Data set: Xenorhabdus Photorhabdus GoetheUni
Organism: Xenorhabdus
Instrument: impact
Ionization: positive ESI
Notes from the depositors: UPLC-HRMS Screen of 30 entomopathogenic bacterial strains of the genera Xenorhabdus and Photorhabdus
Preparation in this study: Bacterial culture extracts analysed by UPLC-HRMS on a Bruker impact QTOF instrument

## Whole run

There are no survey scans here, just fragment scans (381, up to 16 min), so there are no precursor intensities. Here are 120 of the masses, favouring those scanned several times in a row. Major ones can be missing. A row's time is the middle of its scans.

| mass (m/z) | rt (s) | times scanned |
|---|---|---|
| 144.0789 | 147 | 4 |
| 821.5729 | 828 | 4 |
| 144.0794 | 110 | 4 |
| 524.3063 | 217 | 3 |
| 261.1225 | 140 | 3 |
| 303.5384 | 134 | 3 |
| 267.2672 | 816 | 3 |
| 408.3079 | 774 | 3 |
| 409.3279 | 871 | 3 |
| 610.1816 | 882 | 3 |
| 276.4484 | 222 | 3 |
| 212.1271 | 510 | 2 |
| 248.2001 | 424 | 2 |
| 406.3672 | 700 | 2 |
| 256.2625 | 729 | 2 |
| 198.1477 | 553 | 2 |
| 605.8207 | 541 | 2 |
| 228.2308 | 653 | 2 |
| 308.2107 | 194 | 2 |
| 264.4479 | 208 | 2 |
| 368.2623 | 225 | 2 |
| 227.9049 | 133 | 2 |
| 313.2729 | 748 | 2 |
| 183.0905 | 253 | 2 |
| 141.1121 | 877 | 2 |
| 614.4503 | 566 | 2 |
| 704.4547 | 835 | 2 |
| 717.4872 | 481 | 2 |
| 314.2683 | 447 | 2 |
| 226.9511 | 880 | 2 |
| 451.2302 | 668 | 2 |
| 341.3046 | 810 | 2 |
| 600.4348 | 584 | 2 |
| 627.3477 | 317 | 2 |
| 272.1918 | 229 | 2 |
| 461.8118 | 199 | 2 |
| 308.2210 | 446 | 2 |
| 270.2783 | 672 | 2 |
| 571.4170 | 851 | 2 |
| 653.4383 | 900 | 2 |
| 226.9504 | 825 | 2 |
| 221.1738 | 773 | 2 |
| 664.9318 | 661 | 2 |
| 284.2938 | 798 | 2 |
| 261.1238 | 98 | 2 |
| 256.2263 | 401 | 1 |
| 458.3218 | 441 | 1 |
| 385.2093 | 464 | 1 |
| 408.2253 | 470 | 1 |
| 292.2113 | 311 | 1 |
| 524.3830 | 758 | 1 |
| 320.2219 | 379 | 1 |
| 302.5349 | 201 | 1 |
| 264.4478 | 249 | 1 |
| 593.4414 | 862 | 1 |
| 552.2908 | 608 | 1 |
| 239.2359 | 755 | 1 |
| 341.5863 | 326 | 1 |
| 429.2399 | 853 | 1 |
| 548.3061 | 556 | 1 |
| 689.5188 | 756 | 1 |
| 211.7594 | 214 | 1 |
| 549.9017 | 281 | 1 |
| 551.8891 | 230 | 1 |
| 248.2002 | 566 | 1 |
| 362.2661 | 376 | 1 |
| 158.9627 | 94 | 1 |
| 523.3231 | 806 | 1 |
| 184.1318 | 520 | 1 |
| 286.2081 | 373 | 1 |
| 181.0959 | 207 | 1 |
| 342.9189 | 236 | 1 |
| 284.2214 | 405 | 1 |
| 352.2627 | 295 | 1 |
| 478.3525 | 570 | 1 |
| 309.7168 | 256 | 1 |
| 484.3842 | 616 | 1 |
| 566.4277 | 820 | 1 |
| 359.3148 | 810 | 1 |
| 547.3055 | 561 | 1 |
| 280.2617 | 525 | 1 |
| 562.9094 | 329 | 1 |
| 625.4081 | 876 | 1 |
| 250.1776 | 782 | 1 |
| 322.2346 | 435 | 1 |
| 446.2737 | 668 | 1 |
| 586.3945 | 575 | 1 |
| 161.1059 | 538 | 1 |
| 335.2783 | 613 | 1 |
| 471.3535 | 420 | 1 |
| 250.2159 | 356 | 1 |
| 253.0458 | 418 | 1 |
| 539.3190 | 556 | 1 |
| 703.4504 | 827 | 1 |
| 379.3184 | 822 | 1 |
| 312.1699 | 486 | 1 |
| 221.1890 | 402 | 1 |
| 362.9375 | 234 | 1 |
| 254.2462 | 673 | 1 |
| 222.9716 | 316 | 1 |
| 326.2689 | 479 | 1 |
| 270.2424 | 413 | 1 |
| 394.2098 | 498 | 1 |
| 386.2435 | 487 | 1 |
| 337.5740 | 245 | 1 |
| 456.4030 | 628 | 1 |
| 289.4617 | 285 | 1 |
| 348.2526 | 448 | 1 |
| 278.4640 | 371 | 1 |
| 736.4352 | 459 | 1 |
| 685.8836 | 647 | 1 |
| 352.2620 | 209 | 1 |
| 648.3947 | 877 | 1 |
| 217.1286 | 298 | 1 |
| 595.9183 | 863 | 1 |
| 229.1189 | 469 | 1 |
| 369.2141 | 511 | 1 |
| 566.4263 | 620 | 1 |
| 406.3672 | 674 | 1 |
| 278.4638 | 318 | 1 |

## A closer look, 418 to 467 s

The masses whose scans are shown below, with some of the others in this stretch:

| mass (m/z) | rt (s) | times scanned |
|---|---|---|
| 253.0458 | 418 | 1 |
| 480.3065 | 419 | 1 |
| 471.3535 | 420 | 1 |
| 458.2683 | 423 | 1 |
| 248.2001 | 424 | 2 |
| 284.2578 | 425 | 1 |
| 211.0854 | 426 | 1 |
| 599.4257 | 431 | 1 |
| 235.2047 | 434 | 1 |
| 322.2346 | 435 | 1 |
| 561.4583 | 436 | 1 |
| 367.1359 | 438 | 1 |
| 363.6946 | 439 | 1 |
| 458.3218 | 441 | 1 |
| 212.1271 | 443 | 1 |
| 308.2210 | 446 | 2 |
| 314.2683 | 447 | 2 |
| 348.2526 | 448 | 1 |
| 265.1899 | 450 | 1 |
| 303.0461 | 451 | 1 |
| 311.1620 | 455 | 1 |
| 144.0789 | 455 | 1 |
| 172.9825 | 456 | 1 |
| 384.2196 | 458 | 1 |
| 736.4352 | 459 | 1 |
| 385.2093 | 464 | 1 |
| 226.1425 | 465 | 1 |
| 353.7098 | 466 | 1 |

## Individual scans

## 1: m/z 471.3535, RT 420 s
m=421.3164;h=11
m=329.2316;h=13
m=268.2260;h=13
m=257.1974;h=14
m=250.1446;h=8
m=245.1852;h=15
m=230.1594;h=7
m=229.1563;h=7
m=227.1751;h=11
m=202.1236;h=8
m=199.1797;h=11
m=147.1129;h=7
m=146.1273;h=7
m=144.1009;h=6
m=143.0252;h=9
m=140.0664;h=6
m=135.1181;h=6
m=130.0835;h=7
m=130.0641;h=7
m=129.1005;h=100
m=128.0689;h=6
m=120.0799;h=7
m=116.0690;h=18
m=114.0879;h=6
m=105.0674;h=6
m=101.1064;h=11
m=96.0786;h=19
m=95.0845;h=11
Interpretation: Tentative composition C24H47N4O5+. The call may need more than this one scan.
Structure candidates for C24H46N4O5 [M+H]+, most likely first: 0.28 NCCCCCC(=O)NCCCCCC(=O)NCCCCCC(=O)NCCCCCC(=O)O; 0.72 not listed
Peak formulas, by exact mass: 95.0845 C7H11+; 96.0786 C6H10N+; 101.1064 C5H13N2+; 105.0674 C8H9+; 116.0690 C5H10NO2+; 120.0799 C8H10N+; 128.0689 C6H10NO2+; 130.0641 C9H8N+; 144.1009 C7H14NO2+; 146.1273 C6H16N3O+; 147.1129 C6H15N2O2+; 199.1797 C11H23N2O+; 229.1563 C16H21O+; 268.2260 C16H30NO2+; 421.3164 C23H41N4O3+

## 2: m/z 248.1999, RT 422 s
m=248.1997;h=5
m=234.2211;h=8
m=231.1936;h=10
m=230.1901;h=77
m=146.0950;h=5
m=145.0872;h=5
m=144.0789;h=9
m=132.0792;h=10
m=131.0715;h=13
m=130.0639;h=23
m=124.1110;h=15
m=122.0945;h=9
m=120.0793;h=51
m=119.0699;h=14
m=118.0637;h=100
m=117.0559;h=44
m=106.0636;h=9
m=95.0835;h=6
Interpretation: Ion formula C16H26NO+; adduct and structure open.
Peak formulas, by exact mass: 95.0835 C7H11+; 106.0636 C7H8N+; 118.0637 C8H8N+; 120.0793 C8H10N+; 122.0945 C8H12N+; 124.1110 C8H14N+; 130.0639 C9H8N+; 132.0792 C9H10N+; 146.0950 C10H12N+; 230.1901 C16H24N+ loss of H2O; 248.1997 C16H26NO+ (precursor)

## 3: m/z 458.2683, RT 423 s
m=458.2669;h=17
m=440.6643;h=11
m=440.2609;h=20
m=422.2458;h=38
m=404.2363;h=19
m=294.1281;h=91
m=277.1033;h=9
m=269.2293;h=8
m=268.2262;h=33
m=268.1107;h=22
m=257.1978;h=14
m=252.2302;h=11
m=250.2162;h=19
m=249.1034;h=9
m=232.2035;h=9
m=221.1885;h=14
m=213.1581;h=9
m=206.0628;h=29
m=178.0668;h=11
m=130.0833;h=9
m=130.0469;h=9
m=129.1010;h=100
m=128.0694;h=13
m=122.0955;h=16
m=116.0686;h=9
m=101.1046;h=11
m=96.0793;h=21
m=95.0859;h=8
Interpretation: Losses from the precursor: 2 H2O to 422.2458, 3 H2O to 404.2363. By mass alone: 116.0686 C5H10NO2+, 101.1046 C5H13N2+, 95.0859 C7H11+. Formula: undetermined. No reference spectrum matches.

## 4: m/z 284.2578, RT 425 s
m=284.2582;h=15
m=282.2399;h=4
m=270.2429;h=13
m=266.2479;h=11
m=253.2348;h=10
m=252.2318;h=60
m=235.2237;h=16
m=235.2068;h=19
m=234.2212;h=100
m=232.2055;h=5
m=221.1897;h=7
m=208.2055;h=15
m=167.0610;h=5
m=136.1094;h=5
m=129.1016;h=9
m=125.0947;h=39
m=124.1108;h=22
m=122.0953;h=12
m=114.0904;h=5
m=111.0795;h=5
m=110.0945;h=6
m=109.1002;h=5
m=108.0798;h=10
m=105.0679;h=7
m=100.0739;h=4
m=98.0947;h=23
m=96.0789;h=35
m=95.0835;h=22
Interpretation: Likely formula C17H33NO2 ([M+H]+, ion C17H34NO2+).
Peak formulas, by exact mass: 95.0835 C7H11+; 96.0789 C6H10N+; 98.0947 C6H12N+; 100.0739 C5H10NO+; 105.0679 C8H9+; 108.0798 C7H10N+; 109.1002 C8H13+; 110.0945 C7H12N+; 111.0795 C7H11O+; 114.0904 C6H12NO+; 122.0953 C8H12N+; 124.1108 C8H14N+; 125.0947 C8H13O+; 136.1094 C9H14N+; 208.2055 C14H26N+ loss of C3H8O2; 221.1897 C15H25O+; 232.2055 C16H26N+; 234.2212 C16H28N+; 252.2318 C16H30NO+ loss of CH4O; 266.2479 C17H32NO+ loss of H2O; 270.2429 C16H32NO2+ loss of CH2; 284.2582 C17H34NO2+ (precursor)

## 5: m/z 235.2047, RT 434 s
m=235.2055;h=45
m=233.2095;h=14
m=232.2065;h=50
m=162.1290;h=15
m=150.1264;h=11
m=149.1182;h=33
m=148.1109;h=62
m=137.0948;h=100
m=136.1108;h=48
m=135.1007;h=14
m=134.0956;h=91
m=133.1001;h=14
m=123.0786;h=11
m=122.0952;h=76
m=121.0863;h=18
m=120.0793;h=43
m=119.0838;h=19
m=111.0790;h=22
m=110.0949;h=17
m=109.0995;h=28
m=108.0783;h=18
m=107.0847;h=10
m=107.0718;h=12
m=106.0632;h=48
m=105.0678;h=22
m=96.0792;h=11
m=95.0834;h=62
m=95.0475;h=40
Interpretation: Formula: undetermined. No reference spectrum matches.

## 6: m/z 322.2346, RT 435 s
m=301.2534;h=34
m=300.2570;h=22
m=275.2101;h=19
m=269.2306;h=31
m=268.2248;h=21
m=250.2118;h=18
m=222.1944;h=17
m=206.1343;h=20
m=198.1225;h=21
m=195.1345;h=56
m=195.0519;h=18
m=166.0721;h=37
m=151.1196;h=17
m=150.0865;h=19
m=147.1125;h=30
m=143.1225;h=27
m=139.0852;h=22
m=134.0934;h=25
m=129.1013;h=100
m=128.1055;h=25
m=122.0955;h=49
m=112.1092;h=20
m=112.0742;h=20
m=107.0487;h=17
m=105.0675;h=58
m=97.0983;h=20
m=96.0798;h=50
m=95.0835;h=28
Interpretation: Tentative composition C19H32NO3+. This scan alone may not settle the call.
Peak formulas, by exact mass: 95.0835 C7H11+; 96.0798 C6H10N+; 105.0675 C8H9+; 107.0487 C7H7O+; 112.0742 C6H10NO+; 112.1092 C7H14N+; 122.0955 C8H12N+; 128.1055 C7H14NO+; 134.0934 C9H12N+; 195.1345 C12H19O2+; 250.2118 C16H28NO+ loss of C3H4O2; 268.2248 C16H30NO2+ loss of C3H2O

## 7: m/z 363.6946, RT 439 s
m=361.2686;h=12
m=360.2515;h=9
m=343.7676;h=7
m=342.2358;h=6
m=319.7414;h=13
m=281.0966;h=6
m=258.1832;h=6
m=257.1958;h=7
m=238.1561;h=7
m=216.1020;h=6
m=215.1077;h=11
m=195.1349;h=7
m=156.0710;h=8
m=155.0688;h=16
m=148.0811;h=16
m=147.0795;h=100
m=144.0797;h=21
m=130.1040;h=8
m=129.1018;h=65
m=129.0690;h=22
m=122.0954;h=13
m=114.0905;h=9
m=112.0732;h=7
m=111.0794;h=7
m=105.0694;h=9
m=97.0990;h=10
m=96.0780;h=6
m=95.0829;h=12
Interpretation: By mass alone: 129.0690 C10H9+, 105.0694 C8H9+, 97.0990 C7H13+. Formula: undetermined. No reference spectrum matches.

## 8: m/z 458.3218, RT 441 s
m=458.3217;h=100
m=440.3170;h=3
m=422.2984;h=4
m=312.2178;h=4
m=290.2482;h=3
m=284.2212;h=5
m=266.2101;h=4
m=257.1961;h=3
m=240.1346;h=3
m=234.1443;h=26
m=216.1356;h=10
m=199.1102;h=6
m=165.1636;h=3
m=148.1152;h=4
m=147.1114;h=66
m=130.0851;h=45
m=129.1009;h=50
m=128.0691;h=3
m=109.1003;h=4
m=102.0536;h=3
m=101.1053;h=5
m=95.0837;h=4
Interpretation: Tentatively CCCCCCCCCCCC(=O)NC(CCC(=O)NC(CCCCN)C(=O)O)C(=O)O or a related isomer (C23H43N3O6, [M+H]+).
Peak formulas, by exact mass: 95.0837 C7H11+; 101.1053 C5H13N2+; 102.0536 C4H8NO2+; 109.1003 C8H13+; 128.0691 C6H10NO2+; 130.0851 C6H12NO2+; 147.1114 C6H15N2O2+; 165.1636 C12H21+; 199.1102 C14H15O+; 216.1356 C14H18NO+; 266.2101 C16H28NO2+; 284.2212 C16H30NO3+; 290.2482 C19H32NO+; 422.2984 C23H40N3O4+ loss of 2 H2O; 458.3217 C23H44N3O6+ (precursor)

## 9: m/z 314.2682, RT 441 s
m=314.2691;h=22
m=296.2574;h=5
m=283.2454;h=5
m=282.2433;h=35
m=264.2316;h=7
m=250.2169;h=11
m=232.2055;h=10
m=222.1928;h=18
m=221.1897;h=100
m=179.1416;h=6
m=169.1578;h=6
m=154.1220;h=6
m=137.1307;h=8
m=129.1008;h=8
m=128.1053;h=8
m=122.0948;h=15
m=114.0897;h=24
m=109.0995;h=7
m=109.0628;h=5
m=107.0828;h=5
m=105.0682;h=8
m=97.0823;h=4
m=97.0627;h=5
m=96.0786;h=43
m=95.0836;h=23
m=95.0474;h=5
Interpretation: Likely formula C18H35NO3 ([M+H]+, ion C18H36NO3+).
Peak formulas, by exact mass: 95.0474 C6H7O+; 95.0836 C7H11+; 96.0786 C6H10N+; 97.0627 C6H9O+; 105.0682 C8H9+; 107.0828 C8H11+; 109.0628 C7H9O+; 109.0995 C8H13+; 114.0897 C6H12NO+; 122.0948 C8H12N+; 128.1053 C7H14NO+; 137.1307 C10H17+; 154.1220 C9H16NO+; 169.1578 C11H21O+; 221.1897 C15H25O+; 232.2055 C16H26N+; 250.2169 C16H28NO+; 264.2316 C17H30NO+; 282.2433 C17H32NO2+ loss of CH4O; 296.2574 C18H34NO2+ loss of H2O; 314.2691 C18H36NO3+ (precursor)

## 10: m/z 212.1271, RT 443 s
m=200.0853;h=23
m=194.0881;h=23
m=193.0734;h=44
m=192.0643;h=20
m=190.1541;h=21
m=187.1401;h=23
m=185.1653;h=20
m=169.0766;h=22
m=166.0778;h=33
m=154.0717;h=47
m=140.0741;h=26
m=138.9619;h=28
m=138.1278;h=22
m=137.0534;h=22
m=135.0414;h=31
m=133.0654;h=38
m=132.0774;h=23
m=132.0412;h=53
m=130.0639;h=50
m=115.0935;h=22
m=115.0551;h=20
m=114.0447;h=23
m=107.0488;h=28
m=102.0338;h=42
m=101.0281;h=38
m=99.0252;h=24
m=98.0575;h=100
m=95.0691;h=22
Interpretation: Tentative composition C11H18NO3+. Some main peaks are unassigned, so the spectrum may be mixed.

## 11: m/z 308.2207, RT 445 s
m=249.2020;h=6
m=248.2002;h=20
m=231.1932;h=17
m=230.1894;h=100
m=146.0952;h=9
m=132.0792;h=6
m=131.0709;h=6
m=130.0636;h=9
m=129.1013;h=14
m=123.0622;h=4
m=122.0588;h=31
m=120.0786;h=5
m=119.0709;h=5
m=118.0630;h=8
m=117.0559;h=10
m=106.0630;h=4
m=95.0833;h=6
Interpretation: Likely formula C18H29NO3 ([M+H]+, ion C18H30NO3+).
Peak formulas, by exact mass: 95.0833 C7H11+; 106.0630 C7H8N+; 118.0630 C8H8N+; 120.0786 C8H10N+; 122.0588 C7H8NO+; 130.0636 C9H8N+; 132.0792 C9H10N+; 146.0952 C10H12N+; 230.1894 C16H24N+ loss of C2H6O3; 248.2002 C16H26NO+ loss of C2H4O2

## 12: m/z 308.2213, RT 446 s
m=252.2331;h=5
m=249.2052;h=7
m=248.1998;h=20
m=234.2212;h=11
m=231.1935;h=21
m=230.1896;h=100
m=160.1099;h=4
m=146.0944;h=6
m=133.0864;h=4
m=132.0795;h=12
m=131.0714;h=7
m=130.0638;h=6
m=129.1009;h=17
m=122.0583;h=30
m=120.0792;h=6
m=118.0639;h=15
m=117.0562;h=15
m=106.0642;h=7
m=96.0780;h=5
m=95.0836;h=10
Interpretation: Likely formula C18H29NO3 ([M+H]+, ion C18H30NO3+).
Peak formulas, by exact mass: 95.0836 C7H11+; 96.0780 C6H10N+; 106.0642 C7H8N+; 118.0639 C8H8N+; 120.0792 C8H10N+; 122.0583 C7H8NO+; 130.0638 C9H8N+; 132.0795 C9H10N+; 146.0944 C10H12N+; 160.1099 C11H14N+; 230.1896 C16H24N+ loss of C2H6O3; 234.2212 C16H28N+ loss of C2H2O3; 248.1998 C16H26NO+ loss of C2H4O2

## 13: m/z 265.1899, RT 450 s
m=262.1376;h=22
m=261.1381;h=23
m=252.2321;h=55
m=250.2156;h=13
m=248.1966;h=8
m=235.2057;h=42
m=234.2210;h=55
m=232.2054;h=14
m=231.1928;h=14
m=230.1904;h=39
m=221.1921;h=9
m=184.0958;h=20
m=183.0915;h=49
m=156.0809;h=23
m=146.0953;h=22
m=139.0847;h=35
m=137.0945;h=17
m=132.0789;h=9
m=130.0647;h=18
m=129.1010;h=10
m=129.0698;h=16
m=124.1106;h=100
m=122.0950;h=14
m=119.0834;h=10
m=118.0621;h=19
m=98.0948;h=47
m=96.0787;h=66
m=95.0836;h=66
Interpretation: By mass alone: 98.0948 C6H12N+. Tentative formulas, best first: C15H25N2O2+ 0.19. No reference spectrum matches.

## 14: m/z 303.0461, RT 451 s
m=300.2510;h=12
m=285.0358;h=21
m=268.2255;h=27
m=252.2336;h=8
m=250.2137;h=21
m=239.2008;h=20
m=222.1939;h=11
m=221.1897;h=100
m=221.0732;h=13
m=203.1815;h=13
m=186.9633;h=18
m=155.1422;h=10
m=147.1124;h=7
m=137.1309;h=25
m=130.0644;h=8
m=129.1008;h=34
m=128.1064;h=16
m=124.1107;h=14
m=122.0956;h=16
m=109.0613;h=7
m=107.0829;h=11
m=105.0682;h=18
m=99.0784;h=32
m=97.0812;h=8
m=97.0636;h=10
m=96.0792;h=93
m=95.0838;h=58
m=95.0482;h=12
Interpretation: Losses from the precursor: H2O to 285.0358. By mass alone: 130.0644 C9H8N+. Formula: undetermined. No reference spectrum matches.

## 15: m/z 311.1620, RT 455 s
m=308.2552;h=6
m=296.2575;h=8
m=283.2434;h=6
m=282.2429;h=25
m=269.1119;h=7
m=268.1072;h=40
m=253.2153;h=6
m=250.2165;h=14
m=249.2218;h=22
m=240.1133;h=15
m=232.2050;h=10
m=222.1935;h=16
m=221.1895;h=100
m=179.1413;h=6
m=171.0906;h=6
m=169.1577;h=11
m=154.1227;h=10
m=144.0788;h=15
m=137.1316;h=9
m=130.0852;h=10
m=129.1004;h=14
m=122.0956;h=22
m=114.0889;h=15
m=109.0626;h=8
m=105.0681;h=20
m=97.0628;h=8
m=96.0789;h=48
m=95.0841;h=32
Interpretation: By mass alone: 154.1227 C9H16NO+, 137.1316 C10H17+. Formula: undetermined. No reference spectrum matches.

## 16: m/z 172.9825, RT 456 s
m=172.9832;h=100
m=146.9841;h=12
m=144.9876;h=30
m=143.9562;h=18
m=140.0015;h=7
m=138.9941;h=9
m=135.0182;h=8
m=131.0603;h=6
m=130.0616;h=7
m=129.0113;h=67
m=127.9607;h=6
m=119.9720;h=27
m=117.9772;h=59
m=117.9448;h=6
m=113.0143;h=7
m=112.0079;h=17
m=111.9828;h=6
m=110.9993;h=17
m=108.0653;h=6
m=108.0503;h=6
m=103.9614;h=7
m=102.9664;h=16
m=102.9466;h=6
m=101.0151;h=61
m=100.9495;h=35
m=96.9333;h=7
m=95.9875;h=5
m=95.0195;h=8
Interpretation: Likely formula C5H4N2OS2 ([M+H]+, ion C5H5N2OS2+).
Peak formulas, by exact mass: 95.9875 C4H2NS+ loss of CH3NOS; 100.9495 C3HS2+ loss of C2H4N2O; 101.0151 C3H5N2S+ loss of C2OS; 102.9664 C3H3S2+ loss of C2H2N2O; 103.9614 C2H2NS2+ loss of C3H3NO; 110.9993 C4H3N2S+ loss of CH2OS; 111.9828 C4H2NOS+ loss of CH3NS; 113.0143 C4H5N2S+ loss of COS; 117.9772 C3H4NS2+ loss of C2HNO; 127.9607 C4H2NS2+ loss of CH3NO; 129.0113 C4H5N2OS+ loss of CS; 138.9941 C5H3N2OS+ loss of H2S; 143.9562 C4H2NOS2+ loss of CH3N; 144.9876 C4H5N2S2+ loss of CO; 172.9832 C5H5N2OS2+ (precursor)

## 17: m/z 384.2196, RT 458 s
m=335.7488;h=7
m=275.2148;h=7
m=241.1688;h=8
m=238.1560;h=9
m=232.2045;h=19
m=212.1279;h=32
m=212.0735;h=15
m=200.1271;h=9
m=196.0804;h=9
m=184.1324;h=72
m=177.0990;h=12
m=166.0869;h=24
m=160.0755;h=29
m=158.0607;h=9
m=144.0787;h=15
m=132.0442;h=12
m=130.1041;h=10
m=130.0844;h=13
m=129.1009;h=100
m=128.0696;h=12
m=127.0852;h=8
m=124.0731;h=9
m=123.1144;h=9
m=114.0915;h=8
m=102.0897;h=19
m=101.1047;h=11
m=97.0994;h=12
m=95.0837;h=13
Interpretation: By mass alone: 101.1047 C5H13N2+, 97.0994 C7H13+. Formula: undetermined. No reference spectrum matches.

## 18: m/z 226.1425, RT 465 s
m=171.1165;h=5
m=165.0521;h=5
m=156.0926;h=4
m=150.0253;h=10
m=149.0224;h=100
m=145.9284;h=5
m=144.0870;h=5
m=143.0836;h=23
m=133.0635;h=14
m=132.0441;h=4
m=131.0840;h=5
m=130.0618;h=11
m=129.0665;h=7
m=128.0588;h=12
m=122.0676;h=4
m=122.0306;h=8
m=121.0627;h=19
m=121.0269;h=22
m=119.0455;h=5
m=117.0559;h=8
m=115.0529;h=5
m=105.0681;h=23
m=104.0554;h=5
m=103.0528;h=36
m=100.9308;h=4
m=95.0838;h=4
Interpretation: Tentative composition C12H20NO3+.
Peak formulas, by exact mass: 95.0838 C7H11+; 103.0528 C8H7+; 105.0681 C8H9+; 115.0529 C9H7+; 121.0269 C7H5O2+; 121.0627 C8H9O+; 131.0840 C10H11+; 133.0635 C9H9O+; 143.0836 C11H11+

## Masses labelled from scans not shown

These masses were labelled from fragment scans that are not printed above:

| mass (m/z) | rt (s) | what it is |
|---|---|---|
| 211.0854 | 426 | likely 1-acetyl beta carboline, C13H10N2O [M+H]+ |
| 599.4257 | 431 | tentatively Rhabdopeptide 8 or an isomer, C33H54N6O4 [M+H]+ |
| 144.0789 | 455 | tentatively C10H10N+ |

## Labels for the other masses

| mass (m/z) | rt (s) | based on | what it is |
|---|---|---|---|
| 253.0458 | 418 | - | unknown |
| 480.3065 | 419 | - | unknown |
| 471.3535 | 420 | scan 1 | tentatively C24H47N4O5+ |
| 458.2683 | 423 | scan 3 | unknown |
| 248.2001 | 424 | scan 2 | C16H26NO+ |
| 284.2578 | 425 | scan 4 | probably C17H33NO2 [M+H]+ |
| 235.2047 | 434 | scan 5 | unknown |
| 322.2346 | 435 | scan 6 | tentatively C19H32NO3+ |
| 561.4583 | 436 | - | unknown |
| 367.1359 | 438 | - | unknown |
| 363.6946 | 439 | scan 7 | unknown |
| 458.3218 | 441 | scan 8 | tentatively CCCCCCCCCCCC(=O)NC(CCC(=O)NC(CCCCN)C(=O)O)C(=O)O or an isomer, C23H43N3O6 [M+H]+ |
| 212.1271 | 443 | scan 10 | tentatively C11H18NO3+ (the spectrum may be mixed) |
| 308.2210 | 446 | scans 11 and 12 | probably C18H29NO3 [M+H]+ |
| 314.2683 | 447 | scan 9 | probably C18H35NO3 [M+H]+ |
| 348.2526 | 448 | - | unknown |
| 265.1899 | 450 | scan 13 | unknown |
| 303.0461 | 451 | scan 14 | unknown |
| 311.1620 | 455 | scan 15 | unknown |
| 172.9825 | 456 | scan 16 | probably C5H4N2OS2 [M+H]+ |
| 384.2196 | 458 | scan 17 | unknown |
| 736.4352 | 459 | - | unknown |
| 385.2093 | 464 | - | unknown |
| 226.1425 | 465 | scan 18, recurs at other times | tentatively C12H20NO3+ (perhaps background, or a peak's tail) |
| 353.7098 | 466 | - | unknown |